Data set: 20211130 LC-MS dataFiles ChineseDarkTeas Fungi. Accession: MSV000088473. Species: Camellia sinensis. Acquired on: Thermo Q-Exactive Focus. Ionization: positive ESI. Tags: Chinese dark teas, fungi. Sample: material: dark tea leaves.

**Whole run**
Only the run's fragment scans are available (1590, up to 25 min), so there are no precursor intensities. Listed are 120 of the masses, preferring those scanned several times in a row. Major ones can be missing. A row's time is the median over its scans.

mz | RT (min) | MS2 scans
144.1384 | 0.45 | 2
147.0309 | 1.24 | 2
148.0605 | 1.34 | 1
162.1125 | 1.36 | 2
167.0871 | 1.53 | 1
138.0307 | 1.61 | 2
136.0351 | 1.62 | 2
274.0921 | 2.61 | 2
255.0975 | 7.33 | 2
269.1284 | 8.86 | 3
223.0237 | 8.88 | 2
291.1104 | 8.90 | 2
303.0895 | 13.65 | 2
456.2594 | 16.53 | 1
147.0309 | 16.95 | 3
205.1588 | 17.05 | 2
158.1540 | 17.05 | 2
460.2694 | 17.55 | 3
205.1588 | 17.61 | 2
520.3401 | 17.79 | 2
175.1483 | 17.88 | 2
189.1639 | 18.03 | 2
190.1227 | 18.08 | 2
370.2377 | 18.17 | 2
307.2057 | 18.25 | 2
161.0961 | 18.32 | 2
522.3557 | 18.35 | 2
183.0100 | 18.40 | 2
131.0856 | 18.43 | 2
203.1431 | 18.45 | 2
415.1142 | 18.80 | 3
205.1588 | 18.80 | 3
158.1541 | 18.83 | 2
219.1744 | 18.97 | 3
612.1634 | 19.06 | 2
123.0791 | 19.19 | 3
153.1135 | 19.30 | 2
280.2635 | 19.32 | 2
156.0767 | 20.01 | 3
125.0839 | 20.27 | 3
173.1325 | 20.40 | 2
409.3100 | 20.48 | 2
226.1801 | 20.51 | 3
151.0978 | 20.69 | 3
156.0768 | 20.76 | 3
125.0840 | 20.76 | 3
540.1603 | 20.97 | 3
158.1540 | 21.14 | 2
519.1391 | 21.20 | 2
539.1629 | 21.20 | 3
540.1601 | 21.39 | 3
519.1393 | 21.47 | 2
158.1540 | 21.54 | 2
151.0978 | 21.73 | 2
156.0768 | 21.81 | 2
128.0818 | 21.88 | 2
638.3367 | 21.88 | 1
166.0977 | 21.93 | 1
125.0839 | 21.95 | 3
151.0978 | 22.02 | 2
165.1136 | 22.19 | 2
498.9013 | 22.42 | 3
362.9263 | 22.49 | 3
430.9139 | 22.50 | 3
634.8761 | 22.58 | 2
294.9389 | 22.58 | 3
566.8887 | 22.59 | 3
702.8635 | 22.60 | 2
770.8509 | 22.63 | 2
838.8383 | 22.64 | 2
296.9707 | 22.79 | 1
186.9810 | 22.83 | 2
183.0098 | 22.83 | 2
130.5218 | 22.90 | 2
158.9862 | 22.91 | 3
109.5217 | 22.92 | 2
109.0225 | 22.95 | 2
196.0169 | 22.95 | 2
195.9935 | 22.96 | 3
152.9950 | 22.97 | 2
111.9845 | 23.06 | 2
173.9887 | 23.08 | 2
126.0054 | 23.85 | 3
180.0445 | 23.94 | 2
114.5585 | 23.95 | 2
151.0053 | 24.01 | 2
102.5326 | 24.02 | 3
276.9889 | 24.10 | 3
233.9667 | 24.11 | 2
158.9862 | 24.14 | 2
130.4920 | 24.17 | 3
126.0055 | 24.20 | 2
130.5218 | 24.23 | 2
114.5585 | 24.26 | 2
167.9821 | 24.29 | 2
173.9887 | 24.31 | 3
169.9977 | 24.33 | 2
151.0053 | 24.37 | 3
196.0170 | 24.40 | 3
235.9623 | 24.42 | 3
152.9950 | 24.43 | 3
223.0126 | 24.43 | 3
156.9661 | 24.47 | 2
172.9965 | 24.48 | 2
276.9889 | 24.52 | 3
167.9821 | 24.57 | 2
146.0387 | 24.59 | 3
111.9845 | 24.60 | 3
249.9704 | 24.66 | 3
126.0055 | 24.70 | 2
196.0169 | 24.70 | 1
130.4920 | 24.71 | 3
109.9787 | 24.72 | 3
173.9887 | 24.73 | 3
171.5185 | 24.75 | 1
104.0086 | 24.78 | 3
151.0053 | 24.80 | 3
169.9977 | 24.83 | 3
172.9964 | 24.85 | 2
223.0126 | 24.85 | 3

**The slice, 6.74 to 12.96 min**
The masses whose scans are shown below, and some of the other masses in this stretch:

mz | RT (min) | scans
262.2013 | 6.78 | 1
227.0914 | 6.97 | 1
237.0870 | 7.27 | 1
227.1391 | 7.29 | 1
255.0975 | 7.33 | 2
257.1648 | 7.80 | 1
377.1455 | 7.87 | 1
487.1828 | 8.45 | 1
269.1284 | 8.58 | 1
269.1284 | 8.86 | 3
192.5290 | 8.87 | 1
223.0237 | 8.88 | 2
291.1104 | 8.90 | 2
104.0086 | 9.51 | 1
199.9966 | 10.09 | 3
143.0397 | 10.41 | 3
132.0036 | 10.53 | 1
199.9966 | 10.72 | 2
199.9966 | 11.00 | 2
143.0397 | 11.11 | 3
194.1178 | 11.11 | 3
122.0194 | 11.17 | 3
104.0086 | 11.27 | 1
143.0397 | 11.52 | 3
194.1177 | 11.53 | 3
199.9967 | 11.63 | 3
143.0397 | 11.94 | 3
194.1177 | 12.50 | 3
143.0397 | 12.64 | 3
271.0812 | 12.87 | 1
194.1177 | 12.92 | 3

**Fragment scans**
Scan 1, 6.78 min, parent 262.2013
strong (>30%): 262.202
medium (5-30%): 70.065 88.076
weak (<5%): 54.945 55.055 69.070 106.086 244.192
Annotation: Ion C13H28NO4+, likely [M+H]+ of C13H27NO4; structure open. Confidence 0.94.
Structure candidates for C13H27NO4 [M+H]+, most likely first: O=C(O)CCCCCCCCN(CCO)CCO (in silico): 0.15 | not listed: 0.85
Assigned peaks: 55.055 = C4H7+ | 69.070 = C5H9+ | 70.065 = C4H8N+ | 88.076 = C4H10NO+ | 106.086 = C4H12NO2+ | 244.192 = C13H26NO3+ | 262.202 = C13H28NO4+ precursor

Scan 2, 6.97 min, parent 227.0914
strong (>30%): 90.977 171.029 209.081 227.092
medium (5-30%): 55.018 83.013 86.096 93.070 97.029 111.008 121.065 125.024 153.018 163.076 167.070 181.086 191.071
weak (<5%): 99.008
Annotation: Neutral losses: H2O to 209.081, CH2O2 to 181.086, C4H8 to 171.029, C2H4O2 to 167.070. Small ions: 171.029 C7H7O5+, 125.024 C6H5O3+, 121.065 C8H9O+, 111.008 C5H3O3+, 99.008 C4H3O3+, 97.029 C5H5O2+, 93.070 C7H9+, 83.013 C4H3O2+, 55.018 C3H3O+.

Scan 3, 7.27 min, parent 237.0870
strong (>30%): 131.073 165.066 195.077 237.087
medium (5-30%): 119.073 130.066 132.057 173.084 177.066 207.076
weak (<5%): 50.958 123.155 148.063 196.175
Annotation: Composition C11H13N2O4+; not identified further. Confidence 1.00. Class: Benzene and substituted derivatives.
Assigned peaks: 119.073 = C8H9N+• | 130.066 = C9H8N+ | 131.073 = C9H9N+• | 165.066 = C8H9N2O2+ | 177.066 = C9H9N2O2+ | 195.077 = C9H11N2O3+ | 207.076 = C10H11N2O3+ | 237.087 = C11H13N2O4+ precursor

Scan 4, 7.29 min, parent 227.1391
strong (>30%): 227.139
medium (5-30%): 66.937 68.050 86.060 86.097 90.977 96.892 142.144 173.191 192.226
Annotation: Composition C11H19N2O3+; not identified further. Confidence 0.97.
Structure candidates for C11H18N2O3 [M+H]+, most likely first: CC(C)CC1N=C(O)C2CCC(O)N2C1=O: 0.20 | CCC(C)C1NC(=O)C2CC(O)CN2C1=O: 0.05 | cyclo(L-Leu-L-4-Hyp), CC(C)CC1NC(=O)C2CC(O)CN2C1=O: 0.05 | not listed: 0.70
Assigned peaks: 68.050 = C4H6N+ | 86.060 = C4H8NO+ | 86.097 = C5H12N+ | 227.139 = C11H19N2O3+ precursor

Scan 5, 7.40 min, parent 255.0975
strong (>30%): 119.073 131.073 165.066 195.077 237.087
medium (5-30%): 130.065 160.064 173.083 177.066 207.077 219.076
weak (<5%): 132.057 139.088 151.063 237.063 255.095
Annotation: Composition C11H15N2O5+; not identified further. Confidence 1.00.
Assigned peaks: 119.073 = C8H9N+• | 130.065 = C9H8N+ | 131.073 = C9H9N+• | 165.066 = C8H9N2O2+ | 177.066 = C9H9N2O2+ | 195.077 = C9H11N2O3+ | 207.077 = C10H11N2O3+ | 219.076 = C11H11N2O3+ | 237.087 = C11H13N2O4+ | 255.095 = C11H15N2O5+ precursor

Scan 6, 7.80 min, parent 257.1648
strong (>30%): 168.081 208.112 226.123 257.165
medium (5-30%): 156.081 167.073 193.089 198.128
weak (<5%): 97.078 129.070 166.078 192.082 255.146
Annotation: Level 2: Chanoclavine-I | C16H20N2O | [M+H]+ | CNC1Cc2c[nH]c3cccc(c23)C1C=C(C)CO.
Assigned peaks: 156.081 = C11H10N+ | 167.073 = C12H9N+• | 168.081 = C12H10N+ | 198.128 = C14H16N+ | 208.112 = C15H14N+ | 226.123 = C15H16NO+ | 257.165 = C16H21N2O+ precursor

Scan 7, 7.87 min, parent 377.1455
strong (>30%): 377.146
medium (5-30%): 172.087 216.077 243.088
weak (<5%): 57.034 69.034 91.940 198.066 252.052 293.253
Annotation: Tentative composition C17H21N4O6+. The call may need more than this one scan. Confidence 0.62.
Structure candidates for C17H20N4O6 [M+H]+, most likely first: Riboflavin, Cc1cc2nc3c(=O)[nH]c(=O)nc-3n(CC(O)C(O)C(O)CO)c2cc1C: 0.38 | Cc1cc2nc3[nH]c(=O)n(CC(O)C(O)C(O)CO)c(=O)c3nc2cc1C: 0.05 | Cc1cccc2c1nc1c(=O)n(C)c(=O)nc-1n2CC(O)C(O)C(O)CO: 0.04 | not listed: 0.53
Assigned peaks: 57.034 = C3H5O+ | 69.034 = C4H5O+ | 172.087 = C10H10N3+ | 198.066 = C11H8N3O+ | 216.077 = C11H10N3O2+ | 243.088 = C12H11N4O2+ | 252.052 = C14H8N2O3+• | 377.146 = C17H21N4O6+ precursor

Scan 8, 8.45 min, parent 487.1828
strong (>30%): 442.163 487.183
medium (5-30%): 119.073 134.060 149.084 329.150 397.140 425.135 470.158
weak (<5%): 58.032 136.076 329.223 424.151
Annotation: Tentative composition C23H27N4O8+. Confidence 0.77.
Structure candidates for C23H26N4O8 [M+H]+, most likely first: COc1ccc2cc1Oc1ccc(cc1)CC(C(=O)O)NC(=O)C(C(O)C(N)=O)NC(=O)C(N)C2: 0.16 | COc1ccc2cc1Oc1cccc(c1)CC(C(=O)O)NC(=O)C(C(O)C(N)=O)NC(=O)C(N)C2: 0.07 | not listed: 0.77
Assigned peaks: 119.073 = C8H9N+• | 134.060 = C8H8NO+ | 136.076 = C8H10NO+ | 149.084 = C9H11NO+• | 329.150 = C18H21N2O4+ | 397.140 = C21H21N2O6+ | 424.151 = C22H22N3O6+ | 425.135 = C22H21N2O7+ | 442.163 = C22H24N3O7+ | 487.183 = C23H27N4O8+ precursor

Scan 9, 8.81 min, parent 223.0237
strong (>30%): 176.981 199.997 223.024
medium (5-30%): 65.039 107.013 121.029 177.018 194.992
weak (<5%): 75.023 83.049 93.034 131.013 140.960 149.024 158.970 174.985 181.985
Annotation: Ion C10H7O6+, likely [M+H]+ of C10H6O6; structure open.

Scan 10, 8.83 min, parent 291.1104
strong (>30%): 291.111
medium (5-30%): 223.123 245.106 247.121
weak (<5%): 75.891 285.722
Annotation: Ion C16H16N2NaO2+, likely [M+Na]+ of C16H16N2O2; structure open. Confidence 0.84.
Structure candidates for C16H16N2O2 [M+Na]+, most likely first: CC1(C)C2CCC1(C(=O)O)c1nc3ccccc3nc12: 0.13 | not listed: 0.87
Assigned peaks: 223.123 = C15H15N2+ | 245.106 = C15H14N2Na+ | 247.121 = C15H16N2Na+ | 291.111 = C16H16N2NaO2+ precursor

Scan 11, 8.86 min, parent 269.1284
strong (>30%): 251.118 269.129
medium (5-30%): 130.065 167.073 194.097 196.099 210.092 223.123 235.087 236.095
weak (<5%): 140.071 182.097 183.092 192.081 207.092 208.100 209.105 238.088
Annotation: Appears at about the same time as scan 10, and together they fit one molecule, C16H16N2O2, as [M+Na]+ there and [M+H]+ here. That would make the ion C16H17N2O2+.
Structure candidates for C16H16N2O2 [M+H]+, most likely first: Rugulovasine B, CNC1Cc2c[nH]c3cccc(c23)C12C=C(C)C(=O)O2: 0.23 | CC1=CC2(O)c3cccc4[nH]cc(c34)CC2N(C)C1=O: 0.13 | not listed: 0.64
Assigned peaks: 130.065 = C9H8N+ | 140.071 = C7H10NO2+ | 167.073 = C12H9N+• | 182.097 = C13H12N+ | 183.092 = C12H11N2+ | 192.081 = C14H10N+ | 194.097 = C14H12N+ | 196.099 = C13H12N2+• | 207.092 = C14H11N2+ | 208.100 = C14H12N2+• | 210.092 = C14H12NO+ | 223.123 = C15H15N2+ | 235.087 = C15H11N2O+ | 236.095 = C15H12N2O+• | 251.118 = C16H15N2O+ | 269.129 = C16H17N2O2+ precursor

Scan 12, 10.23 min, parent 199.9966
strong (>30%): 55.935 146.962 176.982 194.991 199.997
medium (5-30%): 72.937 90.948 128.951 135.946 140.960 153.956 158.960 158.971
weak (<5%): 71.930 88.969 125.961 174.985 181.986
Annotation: Likely inorganic or metal-containing ion. Confidence 0.80.

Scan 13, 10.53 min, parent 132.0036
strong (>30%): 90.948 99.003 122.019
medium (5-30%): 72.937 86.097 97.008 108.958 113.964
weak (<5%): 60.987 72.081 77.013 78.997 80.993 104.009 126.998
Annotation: Likely inorganic or metal-containing ion. A better scan would help confirm this. Confidence 0.78.

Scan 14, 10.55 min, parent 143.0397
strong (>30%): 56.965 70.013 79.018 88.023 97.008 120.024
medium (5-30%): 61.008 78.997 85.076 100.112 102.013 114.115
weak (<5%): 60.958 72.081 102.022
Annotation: No annotation.

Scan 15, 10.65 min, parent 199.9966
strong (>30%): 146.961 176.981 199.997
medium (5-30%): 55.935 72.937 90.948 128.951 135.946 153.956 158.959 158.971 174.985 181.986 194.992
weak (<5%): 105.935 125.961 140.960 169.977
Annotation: Likely inorganic or metal-containing ion. Confidence 0.80.

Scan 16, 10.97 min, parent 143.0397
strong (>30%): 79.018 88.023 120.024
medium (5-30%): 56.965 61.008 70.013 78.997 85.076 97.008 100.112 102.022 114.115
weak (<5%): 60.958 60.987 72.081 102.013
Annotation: Unassigned.

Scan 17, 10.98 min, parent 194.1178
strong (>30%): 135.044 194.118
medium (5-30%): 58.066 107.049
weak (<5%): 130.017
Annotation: Ion C11H16NO2+, likely [M]+ of C11H16NO2; structure open. Confidence 0.87.
Structure candidates for C11H16NO2 [M]+, most likely first: (4-carboxyphenyl)methyl-trimethylazanium, C[N+](C)(C)Cc1ccc(C(=O)O)cc1: 0.52 | (3-carboxyphenyl)methyl-trimethylazanium, C[N+](C)(C)Cc1cccc(C(=O)O)c1: 0.06 | not listed: 0.42
Assigned peaks: 58.066 = C3H8N+ | 107.049 = C7H7O+ | 135.044 = C8H7O2+ | 194.118 = C11H16NO2+ precursor

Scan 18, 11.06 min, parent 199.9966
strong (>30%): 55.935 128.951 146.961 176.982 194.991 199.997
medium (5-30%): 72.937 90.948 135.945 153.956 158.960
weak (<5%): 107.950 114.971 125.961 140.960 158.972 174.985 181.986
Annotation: Likely inorganic or metal-containing ion. Confidence 0.80.

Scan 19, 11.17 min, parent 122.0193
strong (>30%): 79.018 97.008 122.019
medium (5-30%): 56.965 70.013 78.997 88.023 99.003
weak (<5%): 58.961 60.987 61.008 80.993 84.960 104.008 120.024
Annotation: Neutral losses: H2O to 104.008.

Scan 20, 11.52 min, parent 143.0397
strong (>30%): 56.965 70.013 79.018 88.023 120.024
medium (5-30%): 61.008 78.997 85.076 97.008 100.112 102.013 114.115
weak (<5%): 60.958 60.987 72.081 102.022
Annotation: No confident match or formula.

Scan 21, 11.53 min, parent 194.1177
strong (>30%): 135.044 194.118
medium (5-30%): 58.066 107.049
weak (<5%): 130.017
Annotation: Ion C11H16NO2+, likely [M]+ of C11H16NO2; structure open. Confidence 0.88.
Structure candidates for C11H16NO2 [M]+, most likely first: (4-carboxyphenyl)methyl-trimethylazanium, C[N+](C)(C)Cc1ccc(C(=O)O)cc1: 0.52 | (3-carboxyphenyl)methyl-trimethylazanium, C[N+](C)(C)Cc1cccc(C(=O)O)c1: 0.06 | not listed: 0.42
Assigned peaks: 58.066 = C3H8N+ | 107.049 = C7H7O+ | 135.044 = C8H7O2+ | 194.118 = C11H16NO2+ precursor

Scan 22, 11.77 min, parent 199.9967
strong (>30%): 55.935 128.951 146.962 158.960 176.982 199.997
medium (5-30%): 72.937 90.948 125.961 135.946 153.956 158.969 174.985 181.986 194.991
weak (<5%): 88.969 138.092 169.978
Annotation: Likely inorganic or metal-containing ion. Confidence 0.80.

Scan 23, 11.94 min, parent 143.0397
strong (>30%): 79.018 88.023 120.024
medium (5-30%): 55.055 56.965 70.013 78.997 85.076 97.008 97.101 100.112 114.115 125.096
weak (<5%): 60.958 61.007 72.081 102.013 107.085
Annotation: No confident match or formula.

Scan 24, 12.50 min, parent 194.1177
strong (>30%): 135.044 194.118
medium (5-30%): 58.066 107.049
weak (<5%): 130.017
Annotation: Ion C11H16NO2+, likely [M]+ of C11H16NO2; structure open. Confidence 0.88.
Structure candidates for C11H16NO2 [M]+, most likely first: (4-carboxyphenyl)methyl-trimethylazanium, C[N+](C)(C)Cc1ccc(C(=O)O)cc1: 0.52 | (3-carboxyphenyl)methyl-trimethylazanium, C[N+](C)(C)Cc1cccc(C(=O)O)c1: 0.06 | not listed: 0.42
Assigned peaks: 58.066 = C3H8N+ | 107.049 = C7H7O+ | 135.044 = C8H7O2+ | 194.118 = C11H16NO2+ precursor

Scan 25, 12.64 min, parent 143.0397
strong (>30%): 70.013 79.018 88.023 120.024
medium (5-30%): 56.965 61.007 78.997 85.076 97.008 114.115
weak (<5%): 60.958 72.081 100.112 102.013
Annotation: No confident match or formula.

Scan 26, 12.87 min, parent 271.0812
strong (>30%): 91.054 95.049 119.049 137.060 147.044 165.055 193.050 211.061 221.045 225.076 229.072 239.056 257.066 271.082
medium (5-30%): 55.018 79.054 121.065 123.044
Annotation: Ion C12H15O7+, likely [M+H]+ of C12H14O7; structure open. Confidence 0.91.
Assigned peaks: 55.018 = C3H3O+ | 79.054 = C6H7+ | 91.054 = C7H7+ | 95.049 = C6H7O+ | 119.049 = C8H7O+ | 121.065 = C8H9O+ | 123.044 = C7H7O2+ | 137.060 = C8H9O2+ | 147.044 = C9H7O2+ | 165.055 = C9H9O3+ | 193.050 = C10H9O4+ | 211.061 = C10H11O5+ | 221.045 = C11H9O5+ | 225.076 = C11H13O5+ | 229.072 = C10H13O6+ | 239.056 = C11H11O6+ | 257.066 = C11H13O7+ | 271.082 = C12H15O7+ precursor

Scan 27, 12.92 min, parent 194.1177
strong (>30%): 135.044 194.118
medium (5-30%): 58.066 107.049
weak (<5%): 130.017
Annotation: Ion C11H16NO2+, likely [M]+ of C11H16NO2; structure open. Confidence 0.87.
Structure candidates for C11H16NO2 [M]+, most likely first: (4-carboxyphenyl)methyl-trimethylazanium, C[N+](C)(C)Cc1ccc(C(=O)O)cc1: 0.52 | (3-carboxyphenyl)methyl-trimethylazanium, C[N+](C)(C)Cc1cccc(C(=O)O)c1: 0.06 | not listed: 0.42
Assigned peaks: 58.066 = C3H8N+ | 107.049 = C7H7O+ | 135.044 = C8H7O2+ | 194.118 = C11H16NO2+ precursor

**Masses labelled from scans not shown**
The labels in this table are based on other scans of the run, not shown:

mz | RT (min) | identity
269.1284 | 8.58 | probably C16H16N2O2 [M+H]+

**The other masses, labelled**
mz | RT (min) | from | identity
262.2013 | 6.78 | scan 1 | probably C13H27NO4 [M+H]+
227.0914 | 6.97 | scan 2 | unassigned
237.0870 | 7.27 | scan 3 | C11H13N2O4+
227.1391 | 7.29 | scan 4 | C11H19N2O3+
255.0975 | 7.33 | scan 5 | C11H15N2O5+
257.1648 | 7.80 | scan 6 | putatively Chanoclavine-I, C16H20N2O [M+H]+
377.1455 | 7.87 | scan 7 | tentatively C17H21N4O6+
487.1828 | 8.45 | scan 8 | tentatively C23H27N4O8+
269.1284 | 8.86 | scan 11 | probably C16H16N2O2 [M+H]+
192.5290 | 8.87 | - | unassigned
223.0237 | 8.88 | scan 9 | probably C10H6O6 [M+H]+
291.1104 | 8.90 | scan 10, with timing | probably [M+Na]+ of the molecule that gives 269.1284 (C16H16N2O2)
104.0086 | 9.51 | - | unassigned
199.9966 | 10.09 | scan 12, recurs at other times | probably an inorganic or metal-containing ion (perhaps background, or a peak's tail)
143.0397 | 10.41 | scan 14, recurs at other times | unassigned (perhaps background, or a peak's tail)
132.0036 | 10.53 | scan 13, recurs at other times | probably an inorganic or metal-containing ion (perhaps background, or a peak's tail)
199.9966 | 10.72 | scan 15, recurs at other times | probably an inorganic or metal-containing ion (perhaps background, or a peak's tail)
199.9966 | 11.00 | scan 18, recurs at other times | probably an inorganic or metal-containing ion (perhaps background, or a peak's tail)
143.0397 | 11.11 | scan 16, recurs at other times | unassigned (perhaps background, or a peak's tail)
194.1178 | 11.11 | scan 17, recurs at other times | probably C11H16NO2 [M]+ (perhaps background, or a peak's tail)
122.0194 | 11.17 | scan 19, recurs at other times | unassigned (perhaps background, or a peak's tail)
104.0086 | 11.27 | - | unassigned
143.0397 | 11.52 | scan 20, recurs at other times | unassigned (perhaps background, or a peak's tail)
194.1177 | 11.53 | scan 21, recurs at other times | probably C11H16NO2 [M]+ (perhaps background, or a peak's tail)
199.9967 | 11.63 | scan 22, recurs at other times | probably an inorganic or metal-containing ion (perhaps background, or a peak's tail)
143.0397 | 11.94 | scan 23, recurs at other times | unassigned (perhaps background, or a peak's tail)
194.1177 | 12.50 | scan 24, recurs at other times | probably C11H16NO2 [M]+ (perhaps background, or a peak's tail)
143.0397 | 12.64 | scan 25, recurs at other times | unassigned (perhaps background, or a peak's tail)
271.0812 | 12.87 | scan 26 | probably C12H14O7 [M+H]+
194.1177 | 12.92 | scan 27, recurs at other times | probably C11H16NO2 [M]+ (perhaps background, or a peak's tail)

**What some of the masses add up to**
- At 8.86 min, 2 masses probably come from one molecule, C16H16N2O2: 269.1284 [M+H]+ and 291.1104 [M+Na]+.